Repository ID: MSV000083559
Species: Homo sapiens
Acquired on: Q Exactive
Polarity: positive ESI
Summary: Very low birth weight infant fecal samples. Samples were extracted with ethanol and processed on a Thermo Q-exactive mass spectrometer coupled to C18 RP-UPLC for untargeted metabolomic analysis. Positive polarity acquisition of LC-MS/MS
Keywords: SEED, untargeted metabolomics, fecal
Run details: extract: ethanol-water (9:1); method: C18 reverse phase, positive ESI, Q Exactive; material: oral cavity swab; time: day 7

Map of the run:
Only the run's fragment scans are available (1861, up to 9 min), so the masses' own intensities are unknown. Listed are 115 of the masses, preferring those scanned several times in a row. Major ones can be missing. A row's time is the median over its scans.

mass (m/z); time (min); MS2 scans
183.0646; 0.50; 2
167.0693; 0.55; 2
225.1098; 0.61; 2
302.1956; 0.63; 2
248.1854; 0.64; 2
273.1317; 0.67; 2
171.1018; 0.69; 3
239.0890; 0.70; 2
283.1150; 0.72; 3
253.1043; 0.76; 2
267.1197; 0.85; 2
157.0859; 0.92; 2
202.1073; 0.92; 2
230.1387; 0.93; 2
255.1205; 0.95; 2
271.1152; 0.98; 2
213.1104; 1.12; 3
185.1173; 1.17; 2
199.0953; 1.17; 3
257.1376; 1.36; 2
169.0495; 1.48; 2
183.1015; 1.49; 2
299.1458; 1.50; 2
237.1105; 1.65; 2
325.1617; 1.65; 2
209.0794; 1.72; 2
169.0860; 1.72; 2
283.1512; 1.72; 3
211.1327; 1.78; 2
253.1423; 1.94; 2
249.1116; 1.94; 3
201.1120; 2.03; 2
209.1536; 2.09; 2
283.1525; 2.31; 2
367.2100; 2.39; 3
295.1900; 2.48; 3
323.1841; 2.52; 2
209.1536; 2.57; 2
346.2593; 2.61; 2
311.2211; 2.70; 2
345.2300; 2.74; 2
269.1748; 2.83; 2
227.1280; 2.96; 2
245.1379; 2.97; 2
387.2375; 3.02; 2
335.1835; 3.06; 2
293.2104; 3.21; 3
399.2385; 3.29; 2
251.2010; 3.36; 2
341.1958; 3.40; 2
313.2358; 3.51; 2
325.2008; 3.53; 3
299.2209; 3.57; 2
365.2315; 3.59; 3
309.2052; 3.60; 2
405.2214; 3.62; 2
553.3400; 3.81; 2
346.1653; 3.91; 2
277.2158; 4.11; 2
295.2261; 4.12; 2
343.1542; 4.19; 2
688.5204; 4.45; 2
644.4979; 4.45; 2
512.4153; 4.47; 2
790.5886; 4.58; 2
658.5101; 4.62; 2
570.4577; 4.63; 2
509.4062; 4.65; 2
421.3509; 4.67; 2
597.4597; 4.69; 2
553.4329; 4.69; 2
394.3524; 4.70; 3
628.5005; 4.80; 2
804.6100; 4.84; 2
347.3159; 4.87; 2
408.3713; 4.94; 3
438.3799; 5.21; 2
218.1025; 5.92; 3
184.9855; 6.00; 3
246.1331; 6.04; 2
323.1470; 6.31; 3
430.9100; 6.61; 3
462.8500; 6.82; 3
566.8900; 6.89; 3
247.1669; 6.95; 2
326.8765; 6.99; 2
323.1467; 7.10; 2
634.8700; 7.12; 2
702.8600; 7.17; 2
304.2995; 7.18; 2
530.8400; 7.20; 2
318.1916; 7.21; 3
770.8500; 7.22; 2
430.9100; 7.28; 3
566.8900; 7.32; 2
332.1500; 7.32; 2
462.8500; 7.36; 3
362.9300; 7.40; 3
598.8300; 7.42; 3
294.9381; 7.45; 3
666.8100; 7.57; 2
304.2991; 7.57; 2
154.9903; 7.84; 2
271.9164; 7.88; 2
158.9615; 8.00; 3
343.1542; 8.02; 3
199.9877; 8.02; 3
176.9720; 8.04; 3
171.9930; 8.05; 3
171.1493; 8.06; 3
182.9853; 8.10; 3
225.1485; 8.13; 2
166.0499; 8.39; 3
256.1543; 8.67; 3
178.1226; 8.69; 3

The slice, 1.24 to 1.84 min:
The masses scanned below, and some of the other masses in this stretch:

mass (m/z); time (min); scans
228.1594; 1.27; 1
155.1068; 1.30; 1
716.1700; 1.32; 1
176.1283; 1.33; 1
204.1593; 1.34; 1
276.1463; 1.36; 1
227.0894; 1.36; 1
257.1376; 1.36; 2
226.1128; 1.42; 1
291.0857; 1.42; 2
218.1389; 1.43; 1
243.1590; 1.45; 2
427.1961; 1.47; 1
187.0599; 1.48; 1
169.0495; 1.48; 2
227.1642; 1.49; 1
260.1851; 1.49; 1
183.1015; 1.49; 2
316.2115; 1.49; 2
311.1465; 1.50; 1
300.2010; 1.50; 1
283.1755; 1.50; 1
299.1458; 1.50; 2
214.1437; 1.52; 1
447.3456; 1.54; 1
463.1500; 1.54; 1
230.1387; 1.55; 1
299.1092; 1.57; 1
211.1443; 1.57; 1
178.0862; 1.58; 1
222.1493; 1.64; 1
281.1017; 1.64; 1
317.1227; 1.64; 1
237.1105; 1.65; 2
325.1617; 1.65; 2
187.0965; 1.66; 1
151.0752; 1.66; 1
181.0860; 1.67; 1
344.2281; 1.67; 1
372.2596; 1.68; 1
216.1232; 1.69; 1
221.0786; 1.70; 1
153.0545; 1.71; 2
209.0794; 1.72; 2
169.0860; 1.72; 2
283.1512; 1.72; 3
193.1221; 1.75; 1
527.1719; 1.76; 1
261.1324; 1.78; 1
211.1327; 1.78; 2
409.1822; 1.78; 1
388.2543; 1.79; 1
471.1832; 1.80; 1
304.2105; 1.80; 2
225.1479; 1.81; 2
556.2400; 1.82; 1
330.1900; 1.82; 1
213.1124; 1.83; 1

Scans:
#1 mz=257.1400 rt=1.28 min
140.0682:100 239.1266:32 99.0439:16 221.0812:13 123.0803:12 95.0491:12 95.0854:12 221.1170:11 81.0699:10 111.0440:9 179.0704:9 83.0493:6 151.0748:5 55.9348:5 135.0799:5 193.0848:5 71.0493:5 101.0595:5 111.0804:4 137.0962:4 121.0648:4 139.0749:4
By mass alone: 95.0854 C7H11+, 81.0699 C6H9+.

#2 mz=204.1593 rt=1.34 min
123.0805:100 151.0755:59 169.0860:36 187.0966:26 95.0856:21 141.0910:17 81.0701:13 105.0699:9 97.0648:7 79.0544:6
Fragments: 141.0910 C8H13O2+, 95.0856 C7H11+. Ion C10H22NO3+, likely [M+NH4]+ of C10H18O3; structure open. (p = 0.78)

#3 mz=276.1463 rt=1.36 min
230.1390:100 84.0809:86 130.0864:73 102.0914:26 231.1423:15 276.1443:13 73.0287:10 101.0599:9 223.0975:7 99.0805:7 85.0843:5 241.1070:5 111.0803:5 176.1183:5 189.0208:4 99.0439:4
Assigned product ions: 230.1390 C12H16N5+, 130.0864 C6H12NO2+, 84.0809 C5H10N+. Best ion formula, uncertain: C13H18N5O2+. (p = 0.61)

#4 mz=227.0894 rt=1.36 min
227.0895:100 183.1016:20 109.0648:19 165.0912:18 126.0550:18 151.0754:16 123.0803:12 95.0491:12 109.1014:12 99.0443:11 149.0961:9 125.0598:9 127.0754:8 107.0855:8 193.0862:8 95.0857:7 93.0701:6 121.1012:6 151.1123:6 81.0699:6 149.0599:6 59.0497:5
By mass alone: 107.0855 C8H11+, 95.0857 C7H11+, 81.0699 C6H9+, 59.0497 C3H7O+.

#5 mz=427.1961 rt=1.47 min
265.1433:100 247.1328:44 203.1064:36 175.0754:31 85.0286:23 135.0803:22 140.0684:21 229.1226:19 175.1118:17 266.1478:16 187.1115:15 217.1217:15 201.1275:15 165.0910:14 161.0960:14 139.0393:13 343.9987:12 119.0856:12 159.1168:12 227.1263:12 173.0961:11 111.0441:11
Fragments: 265.1433 C15H21O4+, 247.1328 C15H19O3+, 203.1064 C13H15O2+, 175.0754 C11H11O2+, 135.0803 C9H11O+, 85.0286 C4H5O2+. The ion is C21H31O9+. (p = 1.00)

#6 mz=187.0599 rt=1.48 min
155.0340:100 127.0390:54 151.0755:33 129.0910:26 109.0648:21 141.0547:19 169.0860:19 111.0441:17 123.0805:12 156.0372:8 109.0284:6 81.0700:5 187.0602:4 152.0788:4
Peaks explained: 155.0340 C7H7O4+, 141.0547 C7H9O3+, 127.0390 C6H7O3+, 109.0648 C7H9O+. Ion C8H11O5+, likely [M+H]+ of C8H10O5; structure open. (p = 0.96).
Structure candidates for C8H10O5 [M+H]+, most likely first: methyl 2-(3-methoxy-5-oxo-2H-furan-2-yl)acetate, COC(=O)CC1OC(=O)C=C1OC (0.15) | methyl 4-methoxy-2-methyl-5-oxo-2H-furan-3-carboxylate, COC(=O)C1=C(OC)C(=O)OC1C (0.03) | none of these (0.82)

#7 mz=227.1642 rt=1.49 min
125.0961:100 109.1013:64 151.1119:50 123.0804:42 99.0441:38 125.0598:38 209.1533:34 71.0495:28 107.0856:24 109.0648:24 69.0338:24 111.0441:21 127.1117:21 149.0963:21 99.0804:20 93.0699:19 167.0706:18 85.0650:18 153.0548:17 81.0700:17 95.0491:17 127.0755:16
Assigned product ions: 151.1119 C10H15O+, 125.0598 C7H9O2+, 109.1013 C8H13+, 99.0441 C5H7O2+. Ion C13H23O3+, likely [M+H]+ of C13H22O3; structure open. (p = 0.99)

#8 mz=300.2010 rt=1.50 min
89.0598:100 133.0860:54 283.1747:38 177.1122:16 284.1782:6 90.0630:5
Peaks explained: 283.1747 C12H27O7+, 133.0860 C6H13O3+, 89.0598 C4H9O2+. [M+NH4]+ of C12H26O7: Hexaethylene glycol, OCCOCCOCCOCCOCCOCCO. (p = 0.94).
Structure candidates for C12H26O7 [M+NH4]+, most likely first: Hexaethylene glycol, OCCOCCOCCOCCOCCOCCO (0.94) | none of these (0.06)

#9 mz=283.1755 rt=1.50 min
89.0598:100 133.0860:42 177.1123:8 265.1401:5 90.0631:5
Elutes with scan 8, and together they fit one molecule, C12H26O7, as [M+NH4]+ there and [M+H]+ here. Assigned product ions: 133.0860 C6H13O3+, 89.0598 C4H9O2+. Putatively Hexaethylene glycol (C12H26O7, [M+H]+): OCCOCCOCCOCCOCCOCCO. Class: Organic oxygen compounds > Organooxygen compounds.

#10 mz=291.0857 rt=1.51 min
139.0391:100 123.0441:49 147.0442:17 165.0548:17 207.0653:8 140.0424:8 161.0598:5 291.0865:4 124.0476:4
Assigned product ions: 165.0548 C9H9O3+, 147.0442 C9H7O2+, 139.0391 C7H7O3+, 123.0441 C7H7O2+. [M+H]+, C15H14O6, c1c(C2Oc3cc(O)cc(O)c3CC2O)ccc(O)c1O, epicatechin [level 2] The isomer 3`,4,4`,5,7-Pentahydroxyflavan (Oc1cc(O)c2c(c1)OC(c1ccc(O)c(O)c1)CC2O) fits about as well.

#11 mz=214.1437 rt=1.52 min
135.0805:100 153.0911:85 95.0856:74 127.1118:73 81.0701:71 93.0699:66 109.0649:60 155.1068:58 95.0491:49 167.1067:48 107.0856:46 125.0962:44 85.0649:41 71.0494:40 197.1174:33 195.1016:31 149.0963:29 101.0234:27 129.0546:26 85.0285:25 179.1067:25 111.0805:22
Assigned product ions: 153.0911 C9H13O2+, 135.0805 C9H11O+, 95.0856 C7H11+. Ion C11H20NO3+, likely [M+NH4]+ of C11H16O3; structure open. (p = 0.96)

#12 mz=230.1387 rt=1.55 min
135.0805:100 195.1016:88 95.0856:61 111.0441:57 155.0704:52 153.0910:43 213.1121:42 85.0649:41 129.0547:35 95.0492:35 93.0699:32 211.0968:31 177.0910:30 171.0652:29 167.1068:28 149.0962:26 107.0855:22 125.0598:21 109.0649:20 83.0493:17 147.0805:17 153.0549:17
The ion is C11H20NO4+. (p = 1.00)

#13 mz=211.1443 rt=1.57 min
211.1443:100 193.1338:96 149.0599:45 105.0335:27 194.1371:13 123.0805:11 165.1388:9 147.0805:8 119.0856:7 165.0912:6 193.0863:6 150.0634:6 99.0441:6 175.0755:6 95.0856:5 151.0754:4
Peaks explained: 193.1338 C11H17N2O+, 105.0335 C7H5O+. Ion C11H19N2O2+, likely [M+H]+ of C11H18N2O2; structure open. (p = 0.91).
Structure candidates for C11H18N2O2 [M+H]+, most likely first: 8-(1H-imidazol-5-yl)octanoic acid, O=C(O)CCCCCCCc1cnc[nH]1 (0.38) | none of these (0.62)

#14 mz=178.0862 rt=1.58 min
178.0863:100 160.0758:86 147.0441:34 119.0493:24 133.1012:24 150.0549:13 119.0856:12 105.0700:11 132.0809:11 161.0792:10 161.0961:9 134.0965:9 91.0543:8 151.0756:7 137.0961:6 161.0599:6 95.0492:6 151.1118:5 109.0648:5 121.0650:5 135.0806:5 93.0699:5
Assigned ions: 160.0758 C10H10NO+, 150.0549 C8H8NO2+, 147.0441 C9H7O2+, 119.0493 C8H7O+. Ion C10H12NO2+, likely [M+H]+ of C10H11NO2; structure open. (p = 0.87)

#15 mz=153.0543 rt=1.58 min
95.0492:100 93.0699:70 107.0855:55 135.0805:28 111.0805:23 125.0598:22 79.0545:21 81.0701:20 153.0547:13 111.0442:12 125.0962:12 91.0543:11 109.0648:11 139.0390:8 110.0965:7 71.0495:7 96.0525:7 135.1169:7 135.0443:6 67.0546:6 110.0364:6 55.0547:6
Peaks explained: 125.0598 C7H9O2+, 95.0492 C6H7O+, 81.0701 C6H9+, 79.0545 C6H7+. The ion is C8H9O3+. Possibly formed in the source. (p = 1.00)

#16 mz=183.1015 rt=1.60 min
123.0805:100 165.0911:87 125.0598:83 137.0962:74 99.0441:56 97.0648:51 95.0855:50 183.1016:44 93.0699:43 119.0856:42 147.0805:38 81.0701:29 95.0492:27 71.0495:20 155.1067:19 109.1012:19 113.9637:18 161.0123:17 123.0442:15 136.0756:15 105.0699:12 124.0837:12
Assigned product ions: 165.0911 C10H13O2+, 137.0962 C9H13O+, 125.0598 C7H9O2+. The ion is C10H15O3+. (p = 1.00)

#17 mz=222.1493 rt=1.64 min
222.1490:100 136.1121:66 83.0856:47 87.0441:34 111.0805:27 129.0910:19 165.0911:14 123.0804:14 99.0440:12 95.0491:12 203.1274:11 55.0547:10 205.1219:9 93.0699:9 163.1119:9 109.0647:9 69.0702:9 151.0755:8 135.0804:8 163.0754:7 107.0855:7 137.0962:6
Assigned product ions: 111.0805 C7H11O+, 87.0441 C4H7O2+, 83.0856 C6H11+. Best ion formula, uncertain: C13H20NO2+. (p = 0.65)

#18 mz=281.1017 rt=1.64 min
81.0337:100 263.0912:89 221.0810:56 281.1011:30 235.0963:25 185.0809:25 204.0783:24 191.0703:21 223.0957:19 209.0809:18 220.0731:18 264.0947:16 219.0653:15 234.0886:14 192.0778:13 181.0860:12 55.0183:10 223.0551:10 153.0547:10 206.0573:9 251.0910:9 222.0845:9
Assigned ions: 263.0912 C14H15O5+, 81.0337 C5H5O+. The ion is C14H17O6+. (p = 0.99)

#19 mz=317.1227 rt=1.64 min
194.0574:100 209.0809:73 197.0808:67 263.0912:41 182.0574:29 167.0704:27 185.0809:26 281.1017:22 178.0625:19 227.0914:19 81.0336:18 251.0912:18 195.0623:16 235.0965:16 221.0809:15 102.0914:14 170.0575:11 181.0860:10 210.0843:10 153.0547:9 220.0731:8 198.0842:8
Fragments: 209.0809 C11H13O4+, 197.0808 C10H13O4+. Ion C14H21O8+, likely [M+H]+ of C14H20O8; structure open. (p = 0.96)

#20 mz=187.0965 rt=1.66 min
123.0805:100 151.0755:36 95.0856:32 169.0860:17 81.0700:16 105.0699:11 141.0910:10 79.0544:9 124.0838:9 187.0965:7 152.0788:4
Assigned ions: 169.0860 C9H13O3+, 151.0755 C9H11O2+, 95.0856 C7H11+. The ion is C9H15O4+. (p = 1.00)

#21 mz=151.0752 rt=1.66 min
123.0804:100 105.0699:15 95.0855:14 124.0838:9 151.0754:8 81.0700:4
Assigned ions: 105.0699 C8H9+, 95.0855 C7H11+. The ion is C9H11O2+. (p = 1.00)

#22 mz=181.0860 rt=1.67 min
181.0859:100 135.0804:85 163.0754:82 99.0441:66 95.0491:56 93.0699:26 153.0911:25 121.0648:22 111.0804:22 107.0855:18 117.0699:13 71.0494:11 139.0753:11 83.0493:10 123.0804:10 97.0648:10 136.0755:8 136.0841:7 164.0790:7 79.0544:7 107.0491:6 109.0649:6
Peaks explained: 163.0754 C10H11O2+, 135.0804 C9H11O+. The ion is C10H13O3+. (p = 1.00)

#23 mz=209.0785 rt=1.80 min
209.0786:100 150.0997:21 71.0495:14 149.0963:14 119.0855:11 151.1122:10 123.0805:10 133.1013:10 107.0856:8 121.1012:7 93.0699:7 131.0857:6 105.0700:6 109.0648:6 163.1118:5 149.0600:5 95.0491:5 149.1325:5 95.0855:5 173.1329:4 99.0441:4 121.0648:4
By mass alone: 107.0856 C8H11+, 95.0855 C7H11+, 93.0699 C7H9+.

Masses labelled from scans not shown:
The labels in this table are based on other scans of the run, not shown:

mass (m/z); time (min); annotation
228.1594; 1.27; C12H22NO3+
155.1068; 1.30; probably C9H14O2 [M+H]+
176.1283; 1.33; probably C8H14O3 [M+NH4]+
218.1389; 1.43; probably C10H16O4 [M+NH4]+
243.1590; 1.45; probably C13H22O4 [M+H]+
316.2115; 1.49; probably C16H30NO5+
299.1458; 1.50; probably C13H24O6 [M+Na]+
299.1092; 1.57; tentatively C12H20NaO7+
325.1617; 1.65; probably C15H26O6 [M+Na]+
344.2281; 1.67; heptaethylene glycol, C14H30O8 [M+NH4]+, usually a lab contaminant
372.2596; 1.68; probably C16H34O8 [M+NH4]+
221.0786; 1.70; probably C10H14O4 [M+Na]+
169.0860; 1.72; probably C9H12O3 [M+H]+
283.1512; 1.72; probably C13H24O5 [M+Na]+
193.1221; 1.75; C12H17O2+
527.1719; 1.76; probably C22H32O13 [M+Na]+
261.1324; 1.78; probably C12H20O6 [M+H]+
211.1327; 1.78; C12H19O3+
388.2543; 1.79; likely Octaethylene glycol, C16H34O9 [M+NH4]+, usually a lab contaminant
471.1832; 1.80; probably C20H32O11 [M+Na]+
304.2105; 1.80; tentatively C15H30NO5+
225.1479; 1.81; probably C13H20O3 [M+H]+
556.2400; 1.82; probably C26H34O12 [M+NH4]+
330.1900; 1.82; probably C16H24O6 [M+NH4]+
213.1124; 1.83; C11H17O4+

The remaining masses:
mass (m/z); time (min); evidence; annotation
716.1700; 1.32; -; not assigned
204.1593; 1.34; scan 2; probably C10H18O3 [M+NH4]+
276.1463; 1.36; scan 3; tentatively C13H18N5O2+
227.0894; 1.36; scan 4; not assigned
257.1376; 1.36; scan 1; not assigned
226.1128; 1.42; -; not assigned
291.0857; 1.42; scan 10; putatively epicatechin or an isomer, C15H14O6 [M+H]+
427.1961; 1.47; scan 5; C21H31O9+
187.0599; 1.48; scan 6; probably C8H10O5 [M+H]+
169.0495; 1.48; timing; probably [M+H-H2O]+ of the molecule that gives 187.0599 (C8H10O5)
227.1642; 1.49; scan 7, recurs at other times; probably C13H22O3 [M+H]+ (perhaps background, or a peak's tail)
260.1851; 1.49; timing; probably [M+NH4]+ of the molecule that gives 243.1590 (C13H22O4)
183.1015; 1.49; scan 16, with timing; probably [M+H-H2O]+ of the molecule that gives 218.1389 (C10H16O4)
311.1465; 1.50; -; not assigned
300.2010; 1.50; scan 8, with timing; probably [M+NH4]+ of the molecule that gives 283.1755 (putatively Hexaethylene glycol), usually a lab contaminant
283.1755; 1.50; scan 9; putatively Hexaethylene glycol, C12H26O7 [M+H]+, usually a lab contaminant
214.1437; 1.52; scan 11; probably C11H16O3 [M+NH4]+
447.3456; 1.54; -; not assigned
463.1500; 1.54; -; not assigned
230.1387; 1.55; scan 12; C11H20NO4+
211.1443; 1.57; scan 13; probably C11H18N2O2 [M+H]+
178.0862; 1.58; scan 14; probably C10H11NO2 [M+H]+
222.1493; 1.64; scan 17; tentatively C13H20NO2+
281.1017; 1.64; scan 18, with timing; probably [M+H-2H2O]+ of the molecule that gives 317.1227 (C14H20O8)
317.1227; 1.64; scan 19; probably C14H20O8 [M+H]+
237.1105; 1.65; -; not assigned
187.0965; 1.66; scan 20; C9H15O4+
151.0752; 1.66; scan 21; C9H11O2+
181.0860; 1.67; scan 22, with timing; probably [M+H-H2O]+ of the molecule that gives 221.0786 (C10H14O4)
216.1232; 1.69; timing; probably [M+NH4]+ of the molecule that gives 221.0786 (C10H14O4)
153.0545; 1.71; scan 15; C8H9O3+
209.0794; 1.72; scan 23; not assigned
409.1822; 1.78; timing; probably [M+K]+ of the molecule that gives 388.2543 (likely Octaethylene glycol), usually a lab contaminant

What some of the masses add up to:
- At 1.43 min, 2 masses probably come from one molecule, C10H16O4: 218.1389 [M+NH4]+ and 183.1015 [M+H-H2O]+.
- At 1.45 min, 2 masses probably come from one molecule, C13H22O4: 243.1590 [M+H]+ and 260.1851 [M+NH4]+.
- At 1.48 min, 2 masses probably come from one molecule, C8H10O5: 187.0599 [M+H]+ and 169.0495 [M+H-H2O]+.
- At 1.50 min, 2 masses probably come from one molecule, putatively Hexaethylene glycol (C12H26O7), usually a lab contaminant: 283.1755 [M+H]+ and 300.2010 [M+NH4]+.
- At 1.64 min, 2 masses probably come from one molecule, C14H20O8: 317.1227 [M+H]+ and 281.1017 [M+H-2H2O]+.
- At 1.70 min, 3 masses probably come from one molecule, C10H14O4: 221.0786 [M+Na]+, 216.1232 [M+NH4]+ and 181.0860 [M+H-H2O]+.
- At 1.79 min, 2 masses probably come from one molecule, likely Octaethylene glycol (C16H34O9), usually a lab contaminant: 388.2543 [M+NH4]+ and 409.1822 [M+K]+.